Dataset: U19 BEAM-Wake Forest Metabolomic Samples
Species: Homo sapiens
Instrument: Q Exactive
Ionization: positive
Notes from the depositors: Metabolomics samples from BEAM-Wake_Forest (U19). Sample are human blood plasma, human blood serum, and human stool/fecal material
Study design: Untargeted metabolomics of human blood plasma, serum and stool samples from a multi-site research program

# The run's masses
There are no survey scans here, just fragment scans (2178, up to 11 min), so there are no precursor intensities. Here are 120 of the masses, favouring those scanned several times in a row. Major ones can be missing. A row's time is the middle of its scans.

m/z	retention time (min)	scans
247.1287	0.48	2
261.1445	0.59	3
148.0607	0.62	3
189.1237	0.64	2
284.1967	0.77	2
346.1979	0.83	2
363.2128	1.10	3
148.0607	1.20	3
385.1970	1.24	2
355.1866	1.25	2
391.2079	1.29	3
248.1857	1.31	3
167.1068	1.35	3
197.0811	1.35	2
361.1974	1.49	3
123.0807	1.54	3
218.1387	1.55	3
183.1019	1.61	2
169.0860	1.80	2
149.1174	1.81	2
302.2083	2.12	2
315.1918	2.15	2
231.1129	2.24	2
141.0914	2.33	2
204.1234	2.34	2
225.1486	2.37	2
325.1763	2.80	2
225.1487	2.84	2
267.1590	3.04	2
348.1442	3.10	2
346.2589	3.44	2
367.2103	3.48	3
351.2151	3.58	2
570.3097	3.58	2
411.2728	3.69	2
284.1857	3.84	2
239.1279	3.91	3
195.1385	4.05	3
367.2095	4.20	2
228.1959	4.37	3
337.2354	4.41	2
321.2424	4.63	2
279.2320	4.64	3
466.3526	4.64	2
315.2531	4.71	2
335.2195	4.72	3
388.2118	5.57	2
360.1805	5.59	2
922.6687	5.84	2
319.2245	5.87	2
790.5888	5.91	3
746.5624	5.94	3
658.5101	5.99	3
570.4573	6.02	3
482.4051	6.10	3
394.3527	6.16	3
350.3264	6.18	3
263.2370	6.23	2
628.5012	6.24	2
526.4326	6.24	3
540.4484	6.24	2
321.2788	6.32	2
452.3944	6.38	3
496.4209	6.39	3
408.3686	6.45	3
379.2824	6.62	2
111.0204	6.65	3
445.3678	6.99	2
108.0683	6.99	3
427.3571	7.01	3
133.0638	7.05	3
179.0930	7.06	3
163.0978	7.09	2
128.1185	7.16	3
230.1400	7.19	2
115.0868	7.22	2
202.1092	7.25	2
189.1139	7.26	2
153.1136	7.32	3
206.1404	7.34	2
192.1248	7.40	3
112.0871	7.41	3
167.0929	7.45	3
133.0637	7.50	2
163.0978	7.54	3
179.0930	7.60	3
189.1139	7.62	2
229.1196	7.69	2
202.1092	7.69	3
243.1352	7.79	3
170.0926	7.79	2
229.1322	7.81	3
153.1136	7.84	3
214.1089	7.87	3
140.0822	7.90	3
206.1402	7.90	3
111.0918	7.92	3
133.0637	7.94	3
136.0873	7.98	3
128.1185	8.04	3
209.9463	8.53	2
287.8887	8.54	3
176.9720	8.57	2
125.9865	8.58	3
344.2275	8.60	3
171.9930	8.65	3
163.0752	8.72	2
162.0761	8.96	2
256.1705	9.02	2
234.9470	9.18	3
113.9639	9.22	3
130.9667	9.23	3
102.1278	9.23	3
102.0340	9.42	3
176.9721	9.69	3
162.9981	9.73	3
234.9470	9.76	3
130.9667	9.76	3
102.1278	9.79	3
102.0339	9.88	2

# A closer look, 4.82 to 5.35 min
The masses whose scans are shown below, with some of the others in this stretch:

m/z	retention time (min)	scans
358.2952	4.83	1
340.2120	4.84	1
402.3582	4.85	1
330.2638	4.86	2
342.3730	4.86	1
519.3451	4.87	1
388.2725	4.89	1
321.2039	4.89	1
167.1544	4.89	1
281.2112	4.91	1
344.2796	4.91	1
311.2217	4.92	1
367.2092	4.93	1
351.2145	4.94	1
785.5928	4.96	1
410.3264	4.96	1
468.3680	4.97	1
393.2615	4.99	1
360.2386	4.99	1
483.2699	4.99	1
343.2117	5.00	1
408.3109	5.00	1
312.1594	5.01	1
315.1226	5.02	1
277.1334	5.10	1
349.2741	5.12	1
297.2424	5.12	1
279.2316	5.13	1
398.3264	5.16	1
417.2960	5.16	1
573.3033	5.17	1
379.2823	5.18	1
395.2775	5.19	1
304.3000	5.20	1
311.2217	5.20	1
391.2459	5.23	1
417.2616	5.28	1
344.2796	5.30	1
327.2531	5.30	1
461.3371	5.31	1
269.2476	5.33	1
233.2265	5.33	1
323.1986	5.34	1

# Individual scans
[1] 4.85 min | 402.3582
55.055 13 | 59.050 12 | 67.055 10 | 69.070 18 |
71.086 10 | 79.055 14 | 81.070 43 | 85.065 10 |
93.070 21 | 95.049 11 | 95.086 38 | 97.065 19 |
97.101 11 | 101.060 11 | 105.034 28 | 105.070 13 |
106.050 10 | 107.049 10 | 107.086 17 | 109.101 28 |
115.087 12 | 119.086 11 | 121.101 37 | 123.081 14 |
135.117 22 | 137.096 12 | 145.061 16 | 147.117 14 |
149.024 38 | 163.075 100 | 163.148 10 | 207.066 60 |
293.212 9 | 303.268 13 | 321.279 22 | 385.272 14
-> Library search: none. No confident formula. Low-mass fragments fit 163.148 C12H19+, 147.117 C11H15+, 145.061 C5H9N2O3+, 137.096 C9H13O+, 135.117 C10H15+, 123.081 C8H11O+, 121.101 C9H13+, 119.086 C9H11+, 115.087 C5H11N2O+, 109.101 C8H13+, 107.086 C8H11+, 107.049 C7H7O+, 106.050 C3H8NO3+, 105.070 C8H9+, 101.060 C5H9O2+, 97.101 C7H13+, 97.065 C6H9O+, 95.086 C7H11+, 95.049 C6H7O+, 93.070 C7H9+, 85.065 C5H9O+, 81.070 C6H9+, 79.055 C6H7+, 71.086 C5H11+, 69.070 C5H9+, 67.055 C5H7+, 59.050 C3H7O+, 55.055 C4H7+.

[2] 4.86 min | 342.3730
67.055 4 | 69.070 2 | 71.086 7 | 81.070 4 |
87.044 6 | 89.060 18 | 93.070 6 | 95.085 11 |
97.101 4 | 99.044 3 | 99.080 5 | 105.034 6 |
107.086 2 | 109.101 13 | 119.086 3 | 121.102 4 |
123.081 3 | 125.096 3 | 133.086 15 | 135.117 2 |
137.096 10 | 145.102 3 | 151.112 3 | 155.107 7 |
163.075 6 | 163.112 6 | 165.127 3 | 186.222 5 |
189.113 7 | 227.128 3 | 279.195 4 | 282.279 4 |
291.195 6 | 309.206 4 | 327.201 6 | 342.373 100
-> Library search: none. No confident formula. Low-mass fragments fit 137.096 C9H13O+, 135.117 C10H15+, 133.086 C6H13O3+, 125.096 C8H13O+, 123.081 C8H11O+, 121.102 C9H13+, 119.086 C9H11+, 109.101 C8H13+, 107.086 C8H11+, 99.080 C6H11O+, 99.044 C5H7O2+, 97.101 C7H13+, 95.085 C7H11+, 93.070 C7H9+, 89.060 C4H9O2+, 87.044 C4H7O2+, 81.070 C6H9+, 71.086 C5H11+, 69.070 C5H9+, 67.055 C5H7+. Possible markers: 133.086 (polyethylene glycol unit), 89.060 (polyethylene glycol unit).

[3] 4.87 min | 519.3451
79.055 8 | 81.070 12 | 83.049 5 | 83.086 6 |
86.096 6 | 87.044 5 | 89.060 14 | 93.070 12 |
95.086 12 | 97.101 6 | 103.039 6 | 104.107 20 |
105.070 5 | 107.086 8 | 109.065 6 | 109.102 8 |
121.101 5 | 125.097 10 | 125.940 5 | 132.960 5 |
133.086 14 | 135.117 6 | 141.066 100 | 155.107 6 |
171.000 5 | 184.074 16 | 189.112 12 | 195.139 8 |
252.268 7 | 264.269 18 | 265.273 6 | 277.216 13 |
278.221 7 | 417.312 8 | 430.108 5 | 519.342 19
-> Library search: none. No confident formula. Low-mass fragments fit 155.107 C9H15O2+, 141.066 C6H9N2O2+, 135.117 C10H15+, 133.086 C6H13O3+, 125.097 C8H13O+, 121.101 C9H13+, 109.102 C8H13+, 109.065 C7H9O+, 107.086 C8H11+, 105.070 C8H9+, 104.107 C5H14NO+, 103.039 C4H7O3+, 97.101 C7H13+, 95.086 C7H11+, 93.070 C7H9+, 89.060 C4H9O2+, 87.044 C4H7O2+, 86.096 C5H12N+, 83.086 C6H11+, 83.049 C5H7O+, 81.070 C6H9+, 79.055 C6H7+. Possible markers: 104.107 (choline).

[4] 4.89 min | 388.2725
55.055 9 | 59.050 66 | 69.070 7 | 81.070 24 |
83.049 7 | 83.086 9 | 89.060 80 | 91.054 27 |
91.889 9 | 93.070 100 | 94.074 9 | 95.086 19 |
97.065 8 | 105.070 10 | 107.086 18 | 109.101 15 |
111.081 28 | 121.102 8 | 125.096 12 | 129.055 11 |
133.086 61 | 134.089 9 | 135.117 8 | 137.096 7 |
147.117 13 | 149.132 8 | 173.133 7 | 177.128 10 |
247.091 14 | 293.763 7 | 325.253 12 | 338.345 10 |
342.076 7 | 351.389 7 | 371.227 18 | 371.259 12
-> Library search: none. No confident formula. Low-mass fragments fit 149.132 C11H17+, 147.117 C11H15+, 137.096 C9H13O+, 135.117 C10H15+, 133.086 C6H13O3+, 129.055 C6H9O3+, 125.096 C8H13O+, 121.102 C9H13+, 111.081 C7H11O+, 109.101 C8H13+, 107.086 C8H11+, 105.070 C8H9+, 97.065 C6H9O+, 95.086 C7H11+, 93.070 C7H9+, 91.054 C7H7+, 89.060 C4H9O2+, 83.086 C6H11+, 83.049 C5H7O+, 81.070 C6H9+, 69.070 C5H9+, 59.050 C3H7O+, 55.055 C4H7+. Possible markers: 133.086 (polyethylene glycol unit), 91.054 (benzyl or tropylium), 89.060 (polyethylene glycol unit).

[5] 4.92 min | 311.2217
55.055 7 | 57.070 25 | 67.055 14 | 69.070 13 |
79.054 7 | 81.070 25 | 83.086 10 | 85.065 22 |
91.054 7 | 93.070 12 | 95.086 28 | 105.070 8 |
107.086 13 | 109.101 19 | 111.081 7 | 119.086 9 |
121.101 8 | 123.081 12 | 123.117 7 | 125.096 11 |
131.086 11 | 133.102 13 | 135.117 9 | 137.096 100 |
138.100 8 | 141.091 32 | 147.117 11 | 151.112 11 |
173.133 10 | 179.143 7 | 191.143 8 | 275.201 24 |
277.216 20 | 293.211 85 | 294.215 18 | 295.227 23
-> The ion is C18H31O4+. Confidence 1.00.
Assigned peaks: m/z 293.211 C18H29O3+ loss of H2O; m/z 275.201 C18H27O2+ loss of 2 H2O; m/z 191.143 C13H19O+; m/z 179.143 C12H19O+; m/z 151.112 C10H15O+; m/z 147.117 C11H15+; m/z 141.091 C8H13O2+; m/z 137.096 C9H13O+; m/z 135.117 C10H15+; m/z 133.102 C10H13+; m/z 131.086 C10H11+; m/z 125.096 C8H13O+; m/z 123.117 C9H15+; m/z 123.081 C8H11O+; m/z 121.101 C9H13+; m/z 119.086 C9H11+; m/z 111.081 C7H11O+; m/z 109.101 C8H13+; m/z 107.086 C8H11+; m/z 105.070 C8H9+; m/z 95.086 C7H11+; m/z 93.070 C7H9+; m/z 91.054 C7H7+; m/z 85.065 C5H9O+; m/z 83.086 C6H11+; m/z 81.070 C6H9+; m/z 79.054 C6H7+; m/z 69.070 C5H9+; m/z 67.055 C5H7+; m/z 57.070 C4H9+; m/z 55.055 C4H7+

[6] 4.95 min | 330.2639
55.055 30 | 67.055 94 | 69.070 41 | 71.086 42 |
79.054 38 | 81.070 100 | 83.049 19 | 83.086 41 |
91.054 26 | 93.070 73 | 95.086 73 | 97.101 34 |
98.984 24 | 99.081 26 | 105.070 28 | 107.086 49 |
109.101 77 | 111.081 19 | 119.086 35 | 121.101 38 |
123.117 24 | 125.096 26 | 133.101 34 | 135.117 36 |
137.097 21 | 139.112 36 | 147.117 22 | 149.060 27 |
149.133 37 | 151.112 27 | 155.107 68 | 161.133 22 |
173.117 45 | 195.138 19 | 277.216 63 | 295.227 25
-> The ion is C18H36NO4+. Confidence 1.00.
Assigned peaks: m/z 295.227 C18H31O3+ loss of H2O + NH3; m/z 277.216 C18H29O2+ loss of 2 H2O + NH3; m/z 173.117 C9H17O3+; m/z 161.133 C12H17+; m/z 155.107 C9H15O2+; m/z 151.112 C10H15O+; m/z 149.133 C11H17+; m/z 149.060 C9H9O2+; m/z 147.117 C11H15+; m/z 139.112 C9H15O+; m/z 137.097 C9H13O+; m/z 135.117 C10H15+; m/z 133.101 C10H13+; m/z 125.096 C8H13O+; m/z 123.117 C9H15+; m/z 121.101 C9H13+; m/z 119.086 C9H11+; m/z 111.081 C7H11O+; m/z 109.101 C8H13+; m/z 107.086 C8H11+; m/z 105.070 C8H9+; m/z 99.081 C6H11O+; m/z 97.101 C7H13+; m/z 95.086 C7H11+; m/z 93.070 C7H9+; m/z 91.054 C7H7+; m/z 83.086 C6H11+; m/z 83.049 C5H7O+; m/z 81.070 C6H9+; m/z 79.054 C6H7+; m/z 71.086 C5H11+; m/z 69.070 C5H9+; m/z 67.055 C5H7+; m/z 55.055 C4H7+

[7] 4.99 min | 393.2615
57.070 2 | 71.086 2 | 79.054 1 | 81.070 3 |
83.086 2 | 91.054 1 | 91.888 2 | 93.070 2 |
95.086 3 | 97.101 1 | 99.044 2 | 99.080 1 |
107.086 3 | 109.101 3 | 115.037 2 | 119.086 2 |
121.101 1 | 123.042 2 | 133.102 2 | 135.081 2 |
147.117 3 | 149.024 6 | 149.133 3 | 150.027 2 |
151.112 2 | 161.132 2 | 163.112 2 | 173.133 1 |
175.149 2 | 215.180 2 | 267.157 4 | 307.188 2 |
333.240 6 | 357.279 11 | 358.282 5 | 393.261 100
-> Ion formula probably C21H38NaO5+. This ion alone may not settle the call. Confidence 0.82.
Assigned peaks: m/z 393.261 C21H38NaO5+ (precursor); m/z 333.240 C19H34NaO3+ loss of C2H4O2; m/z 307.188 C16H28NaO4+ loss of C5H10O; m/z 267.157 C13H24NaO4+; m/z 215.180 C16H23+; m/z 175.149 C13H19+; m/z 173.133 C13H17+; m/z 163.112 C11H15O+; m/z 161.132 C12H17+; m/z 151.112 C10H15O+; m/z 149.133 C11H17+; m/z 147.117 C11H15+; m/z 135.081 C9H11O+; m/z 133.102 C10H13+; m/z 123.042 C5H8NaO2+; m/z 121.101 C9H13+; m/z 119.086 C9H11+; m/z 115.037 C3H8NaO3+; m/z 109.101 C8H13+; m/z 107.086 C8H11+; m/z 99.080 C6H11O+; m/z 99.044 C5H7O2+; m/z 97.101 C7H13+; m/z 95.086 C7H11+; m/z 93.070 C7H9+; m/z 91.054 C7H7+; m/z 83.086 C6H11+; m/z 81.070 C6H9+; m/z 79.054 C6H7+; m/z 71.086 C5H11+; m/z 57.070 C4H9+

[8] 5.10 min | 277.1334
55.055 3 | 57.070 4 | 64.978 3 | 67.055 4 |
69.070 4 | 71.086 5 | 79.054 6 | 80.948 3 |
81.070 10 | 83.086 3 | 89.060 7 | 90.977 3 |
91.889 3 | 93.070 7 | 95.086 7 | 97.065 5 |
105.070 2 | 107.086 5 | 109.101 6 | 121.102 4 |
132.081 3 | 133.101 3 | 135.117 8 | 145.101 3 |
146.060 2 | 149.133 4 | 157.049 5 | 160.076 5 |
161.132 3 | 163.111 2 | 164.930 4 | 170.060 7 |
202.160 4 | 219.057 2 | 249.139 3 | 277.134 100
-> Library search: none. No confident formula. Mass differences fit CO to 249.139. Low-mass fragments fit 161.132 C12H17+, 149.133 C11H17+, 135.117 C10H15+, 133.101 C10H13+, 132.081 C9H10N+, 121.102 C9H13+, 109.101 C8H13+, 107.086 C8H11+, 105.070 C8H9+, 97.065 C6H9O+, 95.086 C7H11+, 93.070 C7H9+, 89.060 C4H9O2+, 83.086 C6H11+, 81.070 C6H9+, 79.054 C6H7+, 71.086 C5H11+, 69.070 C5H9+, 67.055 C5H7+, 57.070 C4H9+, 55.055 C4H7+. Possible markers: 89.060 (polyethylene glycol unit).

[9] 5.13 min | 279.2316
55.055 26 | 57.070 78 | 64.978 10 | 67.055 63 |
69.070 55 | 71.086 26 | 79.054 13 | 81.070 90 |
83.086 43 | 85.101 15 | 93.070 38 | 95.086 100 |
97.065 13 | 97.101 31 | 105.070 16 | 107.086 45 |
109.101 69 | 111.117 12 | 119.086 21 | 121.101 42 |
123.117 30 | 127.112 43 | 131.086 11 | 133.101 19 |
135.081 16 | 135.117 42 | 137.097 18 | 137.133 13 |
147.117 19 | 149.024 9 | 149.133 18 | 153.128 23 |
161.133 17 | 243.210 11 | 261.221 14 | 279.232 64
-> The ion is C18H31O2+. Confidence 1.00.
Assigned peaks: m/z 279.232 C18H31O2+ (precursor); m/z 261.221 C18H29O+ loss of H2O; m/z 243.210 C18H27+ loss of 2 H2O; m/z 161.133 C12H17+; m/z 153.128 C10H17O+; m/z 149.133 C11H17+; m/z 147.117 C11H15+; m/z 137.133 C10H17+; m/z 137.097 C9H13O+; m/z 135.117 C10H15+; m/z 135.081 C9H11O+; m/z 133.101 C10H13+; m/z 131.086 C10H11+; m/z 127.112 C8H15O+; m/z 123.117 C9H15+; m/z 121.101 C9H13+; m/z 119.086 C9H11+; m/z 111.117 C8H15+; m/z 109.101 C8H13+; m/z 107.086 C8H11+; m/z 105.070 C8H9+; m/z 97.101 C7H13+; m/z 97.065 C6H9O+; m/z 95.086 C7H11+; m/z 93.070 C7H9+; m/z 85.101 C6H13+; m/z 83.086 C6H11+; m/z 81.070 C6H9+; m/z 79.054 C6H7+; m/z 71.086 C5H11+; m/z 69.070 C5H9+; m/z 67.055 C5H7+; m/z 57.070 C4H9+; m/z 55.055 C4H7+

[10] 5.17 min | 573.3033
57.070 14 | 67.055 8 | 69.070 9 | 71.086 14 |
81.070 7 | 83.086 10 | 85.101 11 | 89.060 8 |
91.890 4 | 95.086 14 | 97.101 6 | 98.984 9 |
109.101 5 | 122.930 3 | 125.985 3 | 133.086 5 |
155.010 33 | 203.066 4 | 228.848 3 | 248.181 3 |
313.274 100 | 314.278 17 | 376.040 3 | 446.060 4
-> Likely the lipid LPI 16:0 (C25H49O12P, [M+H]+). Confidence 0.76.
Assigned peaks: m/z 313.274 C19H37O3+; m/z 155.010 C3H8O5P+; m/z 133.086 C6H13O3+; m/z 109.101 C8H13+; m/z 98.984 H4O4P+; m/z 97.101 C7H13+; m/z 95.086 C7H11+; m/z 89.060 C4H9O2+; m/z 85.101 C6H13+; m/z 83.086 C6H11+; m/z 81.070 C6H9+; m/z 71.086 C5H11+; m/z 69.070 C5H9+; m/z 67.055 C5H7+; m/z 57.070 C4H9+

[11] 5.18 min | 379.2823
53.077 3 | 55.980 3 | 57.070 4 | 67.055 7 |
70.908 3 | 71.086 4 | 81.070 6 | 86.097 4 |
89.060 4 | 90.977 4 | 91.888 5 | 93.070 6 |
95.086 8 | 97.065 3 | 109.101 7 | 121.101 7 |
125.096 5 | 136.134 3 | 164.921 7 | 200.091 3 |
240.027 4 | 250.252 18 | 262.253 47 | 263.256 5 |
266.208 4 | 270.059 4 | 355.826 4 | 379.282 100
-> The ion is C21H40NaO4+. This ion alone may not settle the call.

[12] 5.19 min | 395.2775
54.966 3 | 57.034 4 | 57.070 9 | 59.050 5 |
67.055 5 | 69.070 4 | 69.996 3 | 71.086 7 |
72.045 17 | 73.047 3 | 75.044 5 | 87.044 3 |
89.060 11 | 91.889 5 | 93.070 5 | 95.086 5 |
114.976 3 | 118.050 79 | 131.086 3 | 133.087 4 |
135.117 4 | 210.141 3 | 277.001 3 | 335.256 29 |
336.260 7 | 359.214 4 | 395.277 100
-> Ion formula probably C21H40NaO5+.

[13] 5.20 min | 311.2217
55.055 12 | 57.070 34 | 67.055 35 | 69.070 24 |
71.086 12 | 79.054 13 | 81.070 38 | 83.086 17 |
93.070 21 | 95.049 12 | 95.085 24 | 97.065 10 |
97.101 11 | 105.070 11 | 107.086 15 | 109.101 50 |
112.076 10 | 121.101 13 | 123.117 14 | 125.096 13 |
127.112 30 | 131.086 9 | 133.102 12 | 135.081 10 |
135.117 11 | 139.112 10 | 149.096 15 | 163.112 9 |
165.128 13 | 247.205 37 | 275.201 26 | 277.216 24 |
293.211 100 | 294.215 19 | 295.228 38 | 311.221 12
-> The ion is C18H31O4+. Confidence 1.00.
Assigned peaks: m/z 311.221 C18H31O4+ (precursor); m/z 293.211 C18H29O3+ loss of H2O; m/z 275.201 C18H27O2+ loss of 2 H2O; m/z 247.205 C17H27O+ loss of CH2O2 + H2O; m/z 165.128 C11H17O+; m/z 163.112 C11H15O+; m/z 149.096 C10H13O+; m/z 139.112 C9H15O+; m/z 135.117 C10H15+; m/z 135.081 C9H11O+; m/z 133.102 C10H13+; m/z 131.086 C10H11+; m/z 127.112 C8H15O+; m/z 125.096 C8H13O+; m/z 123.117 C9H15+; m/z 121.101 C9H13+; m/z 109.101 C8H13+; m/z 107.086 C8H11+; m/z 105.070 C8H9+; m/z 97.101 C7H13+; m/z 97.065 C6H9O+; m/z 95.085 C7H11+; m/z 95.049 C6H7O+; m/z 93.070 C7H9+; m/z 83.086 C6H11+; m/z 81.070 C6H9+; m/z 79.054 C6H7+; m/z 71.086 C5H11+; m/z 69.070 C5H9+; m/z 67.055 C5H7+; m/z 57.070 C4H9+; m/z 55.055 C4H7+

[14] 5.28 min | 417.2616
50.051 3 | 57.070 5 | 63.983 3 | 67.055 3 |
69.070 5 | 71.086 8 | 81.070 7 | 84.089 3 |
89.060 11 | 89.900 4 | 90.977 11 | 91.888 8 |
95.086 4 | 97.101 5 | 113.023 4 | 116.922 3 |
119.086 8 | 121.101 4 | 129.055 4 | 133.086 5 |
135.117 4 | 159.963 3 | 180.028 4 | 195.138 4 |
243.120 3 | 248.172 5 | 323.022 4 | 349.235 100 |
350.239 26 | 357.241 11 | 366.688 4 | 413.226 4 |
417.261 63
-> Ion formula probably C23H38NaO5+. Confidence 0.59.
Assigned peaks: m/z 417.261 C23H38NaO5+ (precursor); m/z 357.241 C21H34NaO3+ loss of C2H4O2; m/z 349.235 C19H34NaO4+ loss of C4H4O; m/z 129.055 C6H9O3+; m/z 121.101 C9H13+; m/z 119.086 C9H11+; m/z 97.101 C7H13+; m/z 95.086 C7H11+; m/z 81.070 C6H9+; m/z 71.086 C5H11+; m/z 69.070 C5H9+; m/z 57.070 C4H9+

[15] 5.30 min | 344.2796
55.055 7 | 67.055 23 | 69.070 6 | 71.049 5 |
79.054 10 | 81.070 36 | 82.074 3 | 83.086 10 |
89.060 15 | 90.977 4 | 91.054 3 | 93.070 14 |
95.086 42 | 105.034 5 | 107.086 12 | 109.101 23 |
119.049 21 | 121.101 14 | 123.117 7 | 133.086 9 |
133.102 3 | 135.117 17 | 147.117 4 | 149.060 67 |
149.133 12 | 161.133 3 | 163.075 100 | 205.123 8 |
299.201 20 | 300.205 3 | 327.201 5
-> [M+NH4]+ of C19H34O4; a weak lead is Avocadyne Acetate, C#CCCCCCCCCCCCC(O)CC(O)COC(C)=O or something close to it. Confidence 0.50.
Assigned peaks: m/z 163.075 C10H11O2+; m/z 149.133 C11H17+; m/z 149.060 C9H9O2+; m/z 135.117 C10H15+; m/z 123.117 C9H15+; m/z 121.101 C9H13+; m/z 119.049 C8H7O+; m/z 109.101 C8H13+; m/z 107.086 C8H11+; m/z 105.034 C7H5O+; m/z 95.086 C7H11+; m/z 93.070 C7H9+; m/z 83.086 C6H11+; m/z 81.070 C6H9+; m/z 79.054 C6H7+; m/z 71.049 C4H7O+; m/z 69.070 C5H9+; m/z 67.055 C5H7+; m/z 55.055 C4H7+
Candidates for C19H34O4 [M+NH4]+, with the chance of each: 0.12 Avocadyne Acetate, C#CCCCCCCCCCCCC(O)CC(O)COC(C)=O; 0.88 not listed

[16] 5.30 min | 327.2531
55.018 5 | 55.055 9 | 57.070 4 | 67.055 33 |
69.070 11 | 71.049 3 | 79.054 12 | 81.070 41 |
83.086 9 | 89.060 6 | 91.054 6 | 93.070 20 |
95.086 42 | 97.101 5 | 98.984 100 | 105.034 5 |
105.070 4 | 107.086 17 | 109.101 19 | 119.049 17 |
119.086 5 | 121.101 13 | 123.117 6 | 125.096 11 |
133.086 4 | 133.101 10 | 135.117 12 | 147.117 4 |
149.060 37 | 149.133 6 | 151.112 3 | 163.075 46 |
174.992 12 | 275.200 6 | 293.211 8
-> Comes out with scan 15, and together they fit one molecule, C19H34O4, as [M+NH4]+ there and [M+H]+ here. So this ion is probably C19H35O4+.
Assigned peaks: m/z 293.211 C18H29O3+; m/z 275.200 C18H27O2+; m/z 163.075 C10H11O2+; m/z 149.133 C11H17+; m/z 149.060 C9H9O2+; m/z 135.117 C10H15+; m/z 133.101 C10H13+; m/z 125.096 C8H13O+; m/z 123.117 C9H15+; m/z 121.101 C9H13+; m/z 119.086 C9H11+; m/z 119.049 C8H7O+; m/z 109.101 C8H13+; m/z 107.086 C8H11+; m/z 105.070 C8H9+; m/z 105.034 C7H5O+; m/z 97.101 C7H13+; m/z 95.086 C7H11+; m/z 93.070 C7H9+; m/z 91.054 C7H7+; m/z 83.086 C6H11+; m/z 81.070 C6H9+; m/z 79.054 C6H7+; m/z 69.070 C5H9+; m/z 67.055 C5H7+; m/z 57.070 C4H9+; m/z 55.055 C4H7+; m/z 55.018 C3H3O+

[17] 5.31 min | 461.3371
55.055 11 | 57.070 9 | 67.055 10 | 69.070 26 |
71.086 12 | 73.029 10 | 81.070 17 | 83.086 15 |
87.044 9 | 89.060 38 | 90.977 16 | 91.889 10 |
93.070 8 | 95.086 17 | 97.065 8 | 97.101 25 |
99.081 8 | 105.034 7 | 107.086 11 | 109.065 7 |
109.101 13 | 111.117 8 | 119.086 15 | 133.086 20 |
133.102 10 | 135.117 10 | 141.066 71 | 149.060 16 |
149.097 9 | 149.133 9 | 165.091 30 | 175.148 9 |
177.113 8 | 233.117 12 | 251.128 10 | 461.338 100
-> The ion is C27H45N2O4+. This scan alone may not settle the call. Confidence 0.94.
Assigned peaks: m/z 461.338 C27H45N2O4+ (precursor); m/z 251.128 C14H19O4+; m/z 233.117 C14H17O3+; m/z 175.148 C13H19+; m/z 165.091 C10H13O2+; m/z 149.133 C11H17+; m/z 149.097 C10H13O+; m/z 149.060 C9H9O2+; m/z 141.066 C6H9N2O2+; m/z 135.117 C10H15+; m/z 133.102 C10H13+; m/z 119.086 C9H11+; m/z 111.117 C8H15+; m/z 109.101 C8H13+; m/z 109.065 C7H9O+; m/z 107.086 C8H11+; m/z 105.034 C7H5O+; m/z 99.081 C6H11O+; m/z 97.101 C7H13+; m/z 97.065 C6H9O+; m/z 95.086 C7H11+; m/z 93.070 C7H9+; m/z 87.044 C4H7O2+; m/z 83.086 C6H11+; m/z 81.070 C6H9+; m/z 73.029 C3H5O2+; m/z 71.086 C5H11+; m/z 69.070 C5H9+; m/z 67.055 C5H7+; m/z 57.070 C4H9+; m/z 55.055 C4H7+

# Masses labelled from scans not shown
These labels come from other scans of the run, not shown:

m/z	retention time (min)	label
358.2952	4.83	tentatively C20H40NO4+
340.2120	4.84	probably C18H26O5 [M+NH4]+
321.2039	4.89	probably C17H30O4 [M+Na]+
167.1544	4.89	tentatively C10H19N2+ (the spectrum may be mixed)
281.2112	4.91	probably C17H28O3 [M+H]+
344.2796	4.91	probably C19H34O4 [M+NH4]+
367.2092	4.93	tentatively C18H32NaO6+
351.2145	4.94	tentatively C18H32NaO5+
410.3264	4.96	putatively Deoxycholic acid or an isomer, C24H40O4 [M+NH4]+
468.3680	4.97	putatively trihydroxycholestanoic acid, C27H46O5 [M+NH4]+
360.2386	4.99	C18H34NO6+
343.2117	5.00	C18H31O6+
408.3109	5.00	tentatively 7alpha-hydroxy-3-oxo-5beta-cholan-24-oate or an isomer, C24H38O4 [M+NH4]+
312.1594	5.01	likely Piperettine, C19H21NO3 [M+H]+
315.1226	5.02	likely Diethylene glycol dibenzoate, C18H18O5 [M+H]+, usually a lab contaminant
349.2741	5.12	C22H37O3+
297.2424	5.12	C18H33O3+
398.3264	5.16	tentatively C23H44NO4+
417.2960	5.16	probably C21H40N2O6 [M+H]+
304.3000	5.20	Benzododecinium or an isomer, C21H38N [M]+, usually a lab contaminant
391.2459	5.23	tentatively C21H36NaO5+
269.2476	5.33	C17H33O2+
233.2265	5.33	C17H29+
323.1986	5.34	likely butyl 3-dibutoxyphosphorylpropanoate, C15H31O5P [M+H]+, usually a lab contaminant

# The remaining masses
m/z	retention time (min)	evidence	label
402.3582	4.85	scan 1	unknown
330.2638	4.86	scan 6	C18H36NO4+
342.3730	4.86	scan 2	unknown
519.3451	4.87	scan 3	unknown
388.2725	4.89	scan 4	unknown
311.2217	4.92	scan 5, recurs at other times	C18H31O4+ (perhaps background, or a peak's tail)
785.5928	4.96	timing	probably [2M+H]+ of the molecule that gives 410.3264 (putatively Deoxycholic acid or an isomer)
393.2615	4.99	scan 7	tentatively C21H38NaO5+
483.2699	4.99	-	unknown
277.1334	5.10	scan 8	unknown
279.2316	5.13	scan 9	C18H31O2+
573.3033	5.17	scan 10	likely LPI 16:0, C25H49O12P [M+H]+
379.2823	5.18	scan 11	probably C21H40NaO4+
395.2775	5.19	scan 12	tentatively C21H40NaO5+
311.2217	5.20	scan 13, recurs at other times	C18H31O4+ (perhaps background, or a peak's tail)
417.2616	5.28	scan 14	tentatively C23H38NaO5+
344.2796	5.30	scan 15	tentatively Avocadyne Acetate or an isomer, C19H34O4 [M+NH4]+
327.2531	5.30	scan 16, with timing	probably [M+H]+ of the molecule that gives 344.2796 (tentatively Avocadyne Acetate or an isomer)
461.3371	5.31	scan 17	probably C27H45N2O4+

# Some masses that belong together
- At 4.96 min, 2 masses probably come from one molecule, putatively Deoxycholic acid or an isomer (C24H40O4): 410.3264 [M+NH4]+ and 785.5928 [2M+H]+.
- At 5.30 min, 2 masses probably come from one molecule, tentatively Avocadyne Acetate or an isomer (C19H34O4): 344.2796 [M+NH4]+ and 327.2531 [M+H]+.